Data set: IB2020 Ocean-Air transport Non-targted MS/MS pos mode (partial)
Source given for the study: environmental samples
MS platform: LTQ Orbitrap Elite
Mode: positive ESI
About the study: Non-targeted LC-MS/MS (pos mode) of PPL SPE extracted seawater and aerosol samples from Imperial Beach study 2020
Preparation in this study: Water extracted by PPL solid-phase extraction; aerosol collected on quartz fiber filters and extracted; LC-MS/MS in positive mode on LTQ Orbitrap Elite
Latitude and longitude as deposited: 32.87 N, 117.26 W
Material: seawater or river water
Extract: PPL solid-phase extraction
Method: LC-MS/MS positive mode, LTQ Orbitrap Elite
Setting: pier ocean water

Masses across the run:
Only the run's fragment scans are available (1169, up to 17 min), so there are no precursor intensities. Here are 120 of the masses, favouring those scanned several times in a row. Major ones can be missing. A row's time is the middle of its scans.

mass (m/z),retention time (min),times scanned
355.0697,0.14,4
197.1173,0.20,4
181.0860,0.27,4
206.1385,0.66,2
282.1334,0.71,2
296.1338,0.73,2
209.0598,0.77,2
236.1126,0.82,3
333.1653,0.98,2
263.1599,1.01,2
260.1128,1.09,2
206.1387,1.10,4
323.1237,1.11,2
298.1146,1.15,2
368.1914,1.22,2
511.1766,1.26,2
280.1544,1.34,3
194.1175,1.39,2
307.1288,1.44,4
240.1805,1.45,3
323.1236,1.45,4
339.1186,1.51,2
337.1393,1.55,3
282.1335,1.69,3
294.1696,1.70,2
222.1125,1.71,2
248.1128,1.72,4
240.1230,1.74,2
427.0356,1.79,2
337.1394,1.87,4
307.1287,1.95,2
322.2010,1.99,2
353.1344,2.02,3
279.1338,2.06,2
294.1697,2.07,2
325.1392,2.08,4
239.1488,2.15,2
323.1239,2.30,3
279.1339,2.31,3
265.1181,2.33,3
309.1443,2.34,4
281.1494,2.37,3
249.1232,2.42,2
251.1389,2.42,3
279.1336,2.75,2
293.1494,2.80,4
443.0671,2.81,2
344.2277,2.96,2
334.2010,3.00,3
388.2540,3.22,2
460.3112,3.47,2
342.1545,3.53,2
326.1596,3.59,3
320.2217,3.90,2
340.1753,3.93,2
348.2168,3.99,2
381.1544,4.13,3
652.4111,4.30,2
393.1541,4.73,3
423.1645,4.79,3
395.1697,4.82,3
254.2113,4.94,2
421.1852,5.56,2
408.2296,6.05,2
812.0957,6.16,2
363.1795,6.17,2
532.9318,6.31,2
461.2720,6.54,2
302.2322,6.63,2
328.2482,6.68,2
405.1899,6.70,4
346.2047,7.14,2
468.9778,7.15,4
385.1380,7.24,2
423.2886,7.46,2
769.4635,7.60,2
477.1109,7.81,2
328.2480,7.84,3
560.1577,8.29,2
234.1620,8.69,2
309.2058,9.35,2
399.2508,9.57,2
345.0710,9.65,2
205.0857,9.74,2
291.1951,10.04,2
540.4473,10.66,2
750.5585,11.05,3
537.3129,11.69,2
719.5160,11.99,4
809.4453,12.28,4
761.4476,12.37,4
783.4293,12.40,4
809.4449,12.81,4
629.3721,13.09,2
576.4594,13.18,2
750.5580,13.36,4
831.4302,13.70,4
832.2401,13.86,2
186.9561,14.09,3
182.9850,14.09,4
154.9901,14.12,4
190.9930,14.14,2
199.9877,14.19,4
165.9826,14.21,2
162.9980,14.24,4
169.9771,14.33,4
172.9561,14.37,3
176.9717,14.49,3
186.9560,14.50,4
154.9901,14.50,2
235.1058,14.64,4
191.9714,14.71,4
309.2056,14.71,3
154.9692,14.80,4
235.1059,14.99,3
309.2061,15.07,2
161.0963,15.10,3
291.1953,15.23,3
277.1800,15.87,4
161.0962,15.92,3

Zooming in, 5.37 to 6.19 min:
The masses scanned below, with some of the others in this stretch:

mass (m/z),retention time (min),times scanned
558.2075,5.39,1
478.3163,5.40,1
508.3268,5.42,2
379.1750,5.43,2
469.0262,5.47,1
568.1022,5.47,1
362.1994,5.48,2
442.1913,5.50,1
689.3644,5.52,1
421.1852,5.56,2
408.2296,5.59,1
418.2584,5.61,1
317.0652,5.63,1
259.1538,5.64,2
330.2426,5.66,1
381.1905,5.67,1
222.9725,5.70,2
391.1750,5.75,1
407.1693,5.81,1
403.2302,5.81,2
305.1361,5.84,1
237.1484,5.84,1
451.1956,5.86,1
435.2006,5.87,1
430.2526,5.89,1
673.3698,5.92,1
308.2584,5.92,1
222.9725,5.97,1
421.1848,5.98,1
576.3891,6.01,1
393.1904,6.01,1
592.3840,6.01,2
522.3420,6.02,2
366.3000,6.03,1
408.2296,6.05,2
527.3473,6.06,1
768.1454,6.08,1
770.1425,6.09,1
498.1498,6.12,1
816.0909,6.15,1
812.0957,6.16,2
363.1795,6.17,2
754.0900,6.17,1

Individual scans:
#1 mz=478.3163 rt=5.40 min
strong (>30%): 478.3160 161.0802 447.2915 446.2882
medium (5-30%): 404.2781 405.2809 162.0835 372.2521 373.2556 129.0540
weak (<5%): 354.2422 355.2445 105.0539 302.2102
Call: Ion C27H44NO6+, likely [M+H]+ of C27H43NO6; structure open.
Assigned peaks:
- m/z 478.3160 C27H44NO6+ (precursor)
- m/z 446.2882 C26H40NO5+ (loss of CH4O)
- m/z 404.2781 C24H38NO4+ (loss of C3H6O2)
- m/z 372.2521 C23H34NO3+
- m/z 302.2102 C19H28NO2+
- m/z 161.0802 C7H13O4+
- m/z 129.0540 C6H9O3+
- m/z 105.0539 C4H9O3+

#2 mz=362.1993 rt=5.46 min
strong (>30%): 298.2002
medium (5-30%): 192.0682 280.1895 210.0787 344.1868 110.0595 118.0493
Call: Best ion formula, uncertain: C17H32NO5S+. A better scan would help confirm this.
Assigned peaks:
- m/z 344.1868 C17H30NO4S+ (loss of H2O)
- m/z 298.2002 C16H28NO4+ (loss of CH4OS)
- m/z 280.1895 C16H26NO3+
- m/z 210.0787 C7H16NO4S+
- m/z 192.0682 C7H14NO3S+
- m/z 118.0493 C4H8NO3+
- m/z 110.0595 C6H8NO+

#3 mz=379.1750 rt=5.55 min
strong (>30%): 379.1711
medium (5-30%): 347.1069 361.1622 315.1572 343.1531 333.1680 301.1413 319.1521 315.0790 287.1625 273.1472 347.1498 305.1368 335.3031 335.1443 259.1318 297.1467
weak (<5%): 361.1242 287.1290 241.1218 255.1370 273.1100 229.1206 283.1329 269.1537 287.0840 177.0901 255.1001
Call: Neutral losses: H2O to 361.1622, 2 H2O to 343.1531, CH2O2 to 333.1680, CH2O2 + H2O to 315.1572. Formula: undetermined. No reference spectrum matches.

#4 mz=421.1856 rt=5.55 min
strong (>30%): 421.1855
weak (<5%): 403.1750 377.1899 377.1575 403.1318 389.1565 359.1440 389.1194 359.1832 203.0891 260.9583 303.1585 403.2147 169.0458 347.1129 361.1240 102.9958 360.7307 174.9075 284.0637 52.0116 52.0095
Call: Ion formula C22H29O8+; adduct and structure open. A better scan would help confirm this.

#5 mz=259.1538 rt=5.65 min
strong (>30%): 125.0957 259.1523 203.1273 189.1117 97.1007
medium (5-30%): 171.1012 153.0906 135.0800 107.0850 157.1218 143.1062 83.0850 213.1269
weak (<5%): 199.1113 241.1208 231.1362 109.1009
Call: Ion C13H23O5+, likely [M+H]+ of C13H22O5; structure open.
Assigned peaks:
- m/z 259.1523 C13H23O5+ (precursor)
- m/z 203.1273 C10H19O4+ (loss of C3H4O)
- m/z 189.1117 C9H17O4+ (loss of C4H6O)
- m/z 171.1012 C9H15O3+ (loss of C4H8O2)
- m/z 157.1218 C9H17O2+
- m/z 153.0906 C9H13O2+
- m/z 143.1062 C8H15O2+
- m/z 135.0800 C9H11O+
- m/z 125.0957 C8H13O+
- m/z 109.1009 C8H13+
- m/z 107.0850 C8H11+
- m/z 97.1007 C7H13+
- m/z 83.0850 C6H11+

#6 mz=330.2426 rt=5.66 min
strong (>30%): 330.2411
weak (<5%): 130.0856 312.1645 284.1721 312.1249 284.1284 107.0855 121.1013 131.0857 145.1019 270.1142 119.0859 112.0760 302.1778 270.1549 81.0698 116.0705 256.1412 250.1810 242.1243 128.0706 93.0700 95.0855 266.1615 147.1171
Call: Low-mass fragments fit 130.0856 C6H12NO2+, 128.0706 C6H10NO2+, 116.0705 C5H10NO2+, 107.0855 C8H11+, 95.0855 C7H11+, 81.0698 C6H9+. Formula: undetermined. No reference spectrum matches.

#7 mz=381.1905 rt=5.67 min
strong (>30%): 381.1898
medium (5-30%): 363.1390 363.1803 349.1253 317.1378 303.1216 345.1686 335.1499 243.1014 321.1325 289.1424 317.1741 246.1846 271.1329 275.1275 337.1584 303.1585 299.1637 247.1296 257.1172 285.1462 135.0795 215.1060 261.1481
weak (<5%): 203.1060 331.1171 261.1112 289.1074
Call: Ion C20H29O7+, likely [M+H]+ of C20H28O7; structure open.
Assigned peaks:
- m/z 381.1898 C20H29O7+ (precursor)
- m/z 345.1686 C20H25O5+ (loss of 2 H2O)
- m/z 321.1325 C17H21O6+ (loss of C3H8O)
- m/z 317.1741 C19H25O4+ (loss of CH2O2 + H2O)
- m/z 317.1378 C18H21O5+
- m/z 303.1585 C18H23O4+ (loss of C2H6O3)
- m/z 303.1216 C17H19O5+
- m/z 299.1637 C19H23O3+
- m/z 289.1424 C17H21O4+ (loss of C3H8O3)
- m/z 275.1275 C16H19O4+
- m/z 261.1481 C16H21O3+
- m/z 261.1112 C15H17O4+
- m/z 215.1060 C14H15O2+
- m/z 203.1060 C13H15O2+
- m/z 135.0795 C9H11O+

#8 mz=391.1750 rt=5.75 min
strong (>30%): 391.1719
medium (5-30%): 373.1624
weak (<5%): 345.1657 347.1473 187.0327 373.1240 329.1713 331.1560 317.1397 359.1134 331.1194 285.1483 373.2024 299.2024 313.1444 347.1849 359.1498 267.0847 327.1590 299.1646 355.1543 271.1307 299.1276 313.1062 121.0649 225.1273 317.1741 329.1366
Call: Ion formula C21H27O7+; adduct and structure open.

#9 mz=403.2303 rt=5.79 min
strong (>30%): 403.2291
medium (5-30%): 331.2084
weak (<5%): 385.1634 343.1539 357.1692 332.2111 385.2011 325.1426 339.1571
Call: Ion formula C18H36NaO8+; adduct and structure open. A better scan would help confirm this.
Assigned peaks:
- m/z 403.2291 C18H36NaO8+ (precursor)
- m/z 331.2084 C15H32NaO6+ (loss of C3H4O2)

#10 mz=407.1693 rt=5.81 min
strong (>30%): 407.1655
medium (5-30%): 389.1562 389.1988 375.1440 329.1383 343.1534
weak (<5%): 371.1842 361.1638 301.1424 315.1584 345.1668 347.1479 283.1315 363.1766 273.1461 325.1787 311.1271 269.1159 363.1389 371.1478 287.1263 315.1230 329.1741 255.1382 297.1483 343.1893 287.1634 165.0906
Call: Neutral losses: 2 H2O to 371.1478, CH2O2 to 361.1638, C2H4O2 to 347.1479. Low-mass fragments fit 165.0906 C10H13O2+. Formula: undetermined. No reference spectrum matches.

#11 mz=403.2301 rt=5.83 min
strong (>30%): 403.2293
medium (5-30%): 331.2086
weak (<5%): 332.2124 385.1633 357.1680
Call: Ion formula C18H36NaO8+; adduct and structure open. A better scan would help confirm this.
Assigned peaks:
- m/z 403.2293 C18H36NaO8+ (precursor)
- m/z 331.2086 C15H32NaO6+ (loss of C3H4O2)

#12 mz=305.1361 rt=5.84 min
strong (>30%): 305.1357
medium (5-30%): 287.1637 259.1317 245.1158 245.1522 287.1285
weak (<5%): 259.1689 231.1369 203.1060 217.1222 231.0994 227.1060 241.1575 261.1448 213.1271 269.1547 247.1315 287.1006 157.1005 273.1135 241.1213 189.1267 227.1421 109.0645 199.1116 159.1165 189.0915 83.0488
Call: Ion C15H22NaO5+, likely [M+Na]+ of C15H22O5; structure open.
Assigned peaks:
- m/z 305.1357 C15H22NaO5+ (precursor)
- m/z 261.1448 C14H22NaO3+ (loss of CO2)
- m/z 247.1315 C15H19O3+
- m/z 245.1158 C15H17O3+
- m/z 231.1369 C15H19O2+
- m/z 227.1060 C15H15O2+
- m/z 217.1222 C14H17O2+
- m/z 213.1271 C15H17O+
- m/z 203.1060 C13H15O2+
- m/z 199.1116 C14H15O+
- m/z 189.1267 C13H17O+
- m/z 159.1165 C12H15+
- m/z 157.1005 C12H13+
- m/z 109.0645 C7H9O+
- m/z 83.0488 C5H7O+

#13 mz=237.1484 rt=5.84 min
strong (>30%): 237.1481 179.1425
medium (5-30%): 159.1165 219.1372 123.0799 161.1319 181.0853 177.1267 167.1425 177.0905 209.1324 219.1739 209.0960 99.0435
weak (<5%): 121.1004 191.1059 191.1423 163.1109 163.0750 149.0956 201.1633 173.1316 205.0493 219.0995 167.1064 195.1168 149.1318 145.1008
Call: Ion formula C14H21O3+; adduct and structure open. A better scan would help confirm this.
Assigned peaks:
- m/z 237.1481 C14H21O3+ (precursor)
- m/z 219.1372 C14H19O2+ (loss of H2O)
- m/z 191.1423 C13H19O+ (loss of CH2O2)
- m/z 191.1059 C12H15O2+ (loss of C2H6O)
- m/z 181.0853 C10H13O3+ (loss of C4H8)
- m/z 179.1425 C12H19O+ (loss of C2H2O2)
- m/z 177.1267 C12H17O+ (loss of C2H4O2)
- m/z 177.0905 C11H13O2+ (loss of C3H8O)
- m/z 173.1316 C13H17+ (loss of CH2O2 + H2O)
- m/z 167.1425 C11H19O+ (loss of C3H2O2)
- m/z 167.1064 C10H15O2+ (loss of C4H6O)
- m/z 163.1109 C11H15O+ (loss of C3H6O2)
- m/z 163.0750 C10H11O2+ (loss of C4H10O)
- m/z 161.1319 C12H17+ (loss of C2H4O3)
- m/z 159.1165 C12H15+ (loss of C2H6O3)
- m/z 149.1318 C11H17+ (loss of C3H4O3)
- m/z 149.0956 C10H13O+ (loss of C4H8O2)
- m/z 145.1008 C11H13+ (loss of C3H8O3)
- m/z 123.0799 C8H11O+
- m/z 121.1004 C9H13+
- m/z 99.0435 C5H7O2+

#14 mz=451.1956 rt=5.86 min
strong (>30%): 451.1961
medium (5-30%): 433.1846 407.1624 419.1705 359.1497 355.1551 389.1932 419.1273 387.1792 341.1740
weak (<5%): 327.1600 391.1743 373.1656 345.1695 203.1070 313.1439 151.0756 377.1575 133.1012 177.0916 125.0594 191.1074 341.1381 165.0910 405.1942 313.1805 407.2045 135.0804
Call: Ion formula C23H31O9+; adduct and structure open.

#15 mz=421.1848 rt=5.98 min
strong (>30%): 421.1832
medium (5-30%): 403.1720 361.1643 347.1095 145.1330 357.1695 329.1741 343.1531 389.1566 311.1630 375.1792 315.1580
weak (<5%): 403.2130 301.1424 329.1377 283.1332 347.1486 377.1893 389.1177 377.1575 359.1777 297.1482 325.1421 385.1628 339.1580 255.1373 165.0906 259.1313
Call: Ion C22H29O8+, likely [M+H]+ of C22H28O8; structure open.
Assigned peaks:
- m/z 421.1832 C22H29O8+ (precursor)
- m/z 385.1628 C22H25O6+ (loss of 2 H2O)
- m/z 377.1575 C20H25O7+ (loss of C2H4O)
- m/z 375.1792 C21H27O6+ (loss of CH2O2)
- m/z 347.1486 C19H23O6+ (loss of C3H6O2)
- m/z 343.1531 C20H23O5+ (loss of C2H6O3)
- m/z 339.1580 C21H23O4+
- m/z 329.1741 C20H25O4+ (loss of C2H4O4)
- m/z 329.1377 C19H21O5+ (loss of C3H8O3)
- m/z 325.1421 C20H21O4+
- m/z 315.1580 C19H23O4+
- m/z 311.1630 C20H23O3+
- m/z 301.1424 C18H21O4+
- m/z 297.1482 C19H21O3+
- m/z 259.1313 C16H19O3+
- m/z 255.1373 C17H19O2+
- m/z 165.0906 C10H13O2+

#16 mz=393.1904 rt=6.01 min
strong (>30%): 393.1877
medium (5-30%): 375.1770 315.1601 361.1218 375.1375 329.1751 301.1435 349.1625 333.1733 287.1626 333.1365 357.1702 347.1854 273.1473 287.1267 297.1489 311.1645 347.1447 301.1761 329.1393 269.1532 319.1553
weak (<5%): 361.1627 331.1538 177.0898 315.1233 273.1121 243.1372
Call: Ion formula C21H29O7+; adduct and structure open. A better scan would help confirm this.

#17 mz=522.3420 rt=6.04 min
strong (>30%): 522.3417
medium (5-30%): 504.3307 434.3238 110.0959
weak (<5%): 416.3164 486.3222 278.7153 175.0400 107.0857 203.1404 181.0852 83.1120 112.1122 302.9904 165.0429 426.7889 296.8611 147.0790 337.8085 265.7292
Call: Best ion formula, uncertain: C29H48NO7+. This ion alone may not settle the call.
Assigned peaks:
- m/z 522.3417 C29H48NO7+ (precursor)
- m/z 504.3307 C29H46NO6+ (loss of H2O)
- m/z 434.3238 C26H44NO4+ (loss of C3H4O3)
- m/z 181.0852 C10H13O3+
- m/z 147.0790 C10H11O+
- m/z 112.1122 C7H14N+
- m/z 110.0959 C7H12N+
- m/z 107.0857 C8H11+

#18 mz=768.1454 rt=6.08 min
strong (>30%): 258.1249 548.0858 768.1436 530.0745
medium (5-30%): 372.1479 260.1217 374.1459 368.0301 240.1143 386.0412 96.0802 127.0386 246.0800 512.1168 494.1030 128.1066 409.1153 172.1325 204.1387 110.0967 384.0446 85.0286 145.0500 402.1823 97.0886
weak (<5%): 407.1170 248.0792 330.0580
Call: Low-mass fragments fit 172.1325 C9H18NO2+, 145.0500 C7H5N4+, 128.1066 C7H14NO+, 127.0386 C6H7O3+, 96.0802 C6H10N+. Formula: undetermined. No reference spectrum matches.

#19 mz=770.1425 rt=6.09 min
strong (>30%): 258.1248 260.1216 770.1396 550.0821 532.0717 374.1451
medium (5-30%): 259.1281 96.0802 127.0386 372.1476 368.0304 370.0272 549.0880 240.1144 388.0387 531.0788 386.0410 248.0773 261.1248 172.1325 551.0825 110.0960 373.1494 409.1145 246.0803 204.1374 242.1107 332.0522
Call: Low-mass fragments fit 172.1325 C9H18NO2+, 127.0386 C6H7O3+, 110.0960 C7H12N+, 96.0802 C6H10N+. Formula: undetermined. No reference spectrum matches.

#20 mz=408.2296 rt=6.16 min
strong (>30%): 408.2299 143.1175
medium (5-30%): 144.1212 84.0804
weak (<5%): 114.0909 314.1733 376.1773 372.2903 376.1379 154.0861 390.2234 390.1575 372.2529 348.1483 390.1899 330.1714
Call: Low-mass fragments fit 154.0861 C8H12NO2+, 143.1175 C7H15N2O+, 114.0909 C6H12NO+, 84.0804 C5H10N+. Formula: undetermined. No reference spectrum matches.

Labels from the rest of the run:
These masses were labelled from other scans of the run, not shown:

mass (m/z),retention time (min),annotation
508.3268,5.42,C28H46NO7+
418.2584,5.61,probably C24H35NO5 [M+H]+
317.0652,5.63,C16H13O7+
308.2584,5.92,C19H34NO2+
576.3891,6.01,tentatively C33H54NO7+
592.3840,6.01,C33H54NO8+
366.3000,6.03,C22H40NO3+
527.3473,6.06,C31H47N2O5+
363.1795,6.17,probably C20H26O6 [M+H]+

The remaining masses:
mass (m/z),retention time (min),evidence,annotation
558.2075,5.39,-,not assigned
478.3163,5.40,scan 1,probably C27H43NO6 [M+H]+
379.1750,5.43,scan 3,not assigned
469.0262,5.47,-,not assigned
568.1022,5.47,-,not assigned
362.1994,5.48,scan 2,tentatively C17H32NO5S+
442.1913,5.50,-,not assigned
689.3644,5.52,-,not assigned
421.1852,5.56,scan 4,probably C22H29O8+
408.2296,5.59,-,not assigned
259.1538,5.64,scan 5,probably C13H22O5 [M+H]+
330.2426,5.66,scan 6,not assigned
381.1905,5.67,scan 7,probably C20H28O7 [M+H]+
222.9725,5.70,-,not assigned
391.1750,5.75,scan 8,probably C21H27O7+
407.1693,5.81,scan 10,not assigned
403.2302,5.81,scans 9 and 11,probably C18H36NaO8+
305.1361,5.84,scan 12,probably C15H22O5 [M+Na]+
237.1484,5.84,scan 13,probably C14H21O3+
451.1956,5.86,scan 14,probably C23H31O9+
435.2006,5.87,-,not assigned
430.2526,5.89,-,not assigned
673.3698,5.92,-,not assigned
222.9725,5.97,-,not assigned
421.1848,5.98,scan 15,probably C22H28O8 [M+H]+
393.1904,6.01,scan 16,probably C21H29O7+
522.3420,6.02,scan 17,tentatively C29H48NO7+
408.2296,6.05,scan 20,not assigned
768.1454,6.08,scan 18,not assigned
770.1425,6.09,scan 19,not assigned
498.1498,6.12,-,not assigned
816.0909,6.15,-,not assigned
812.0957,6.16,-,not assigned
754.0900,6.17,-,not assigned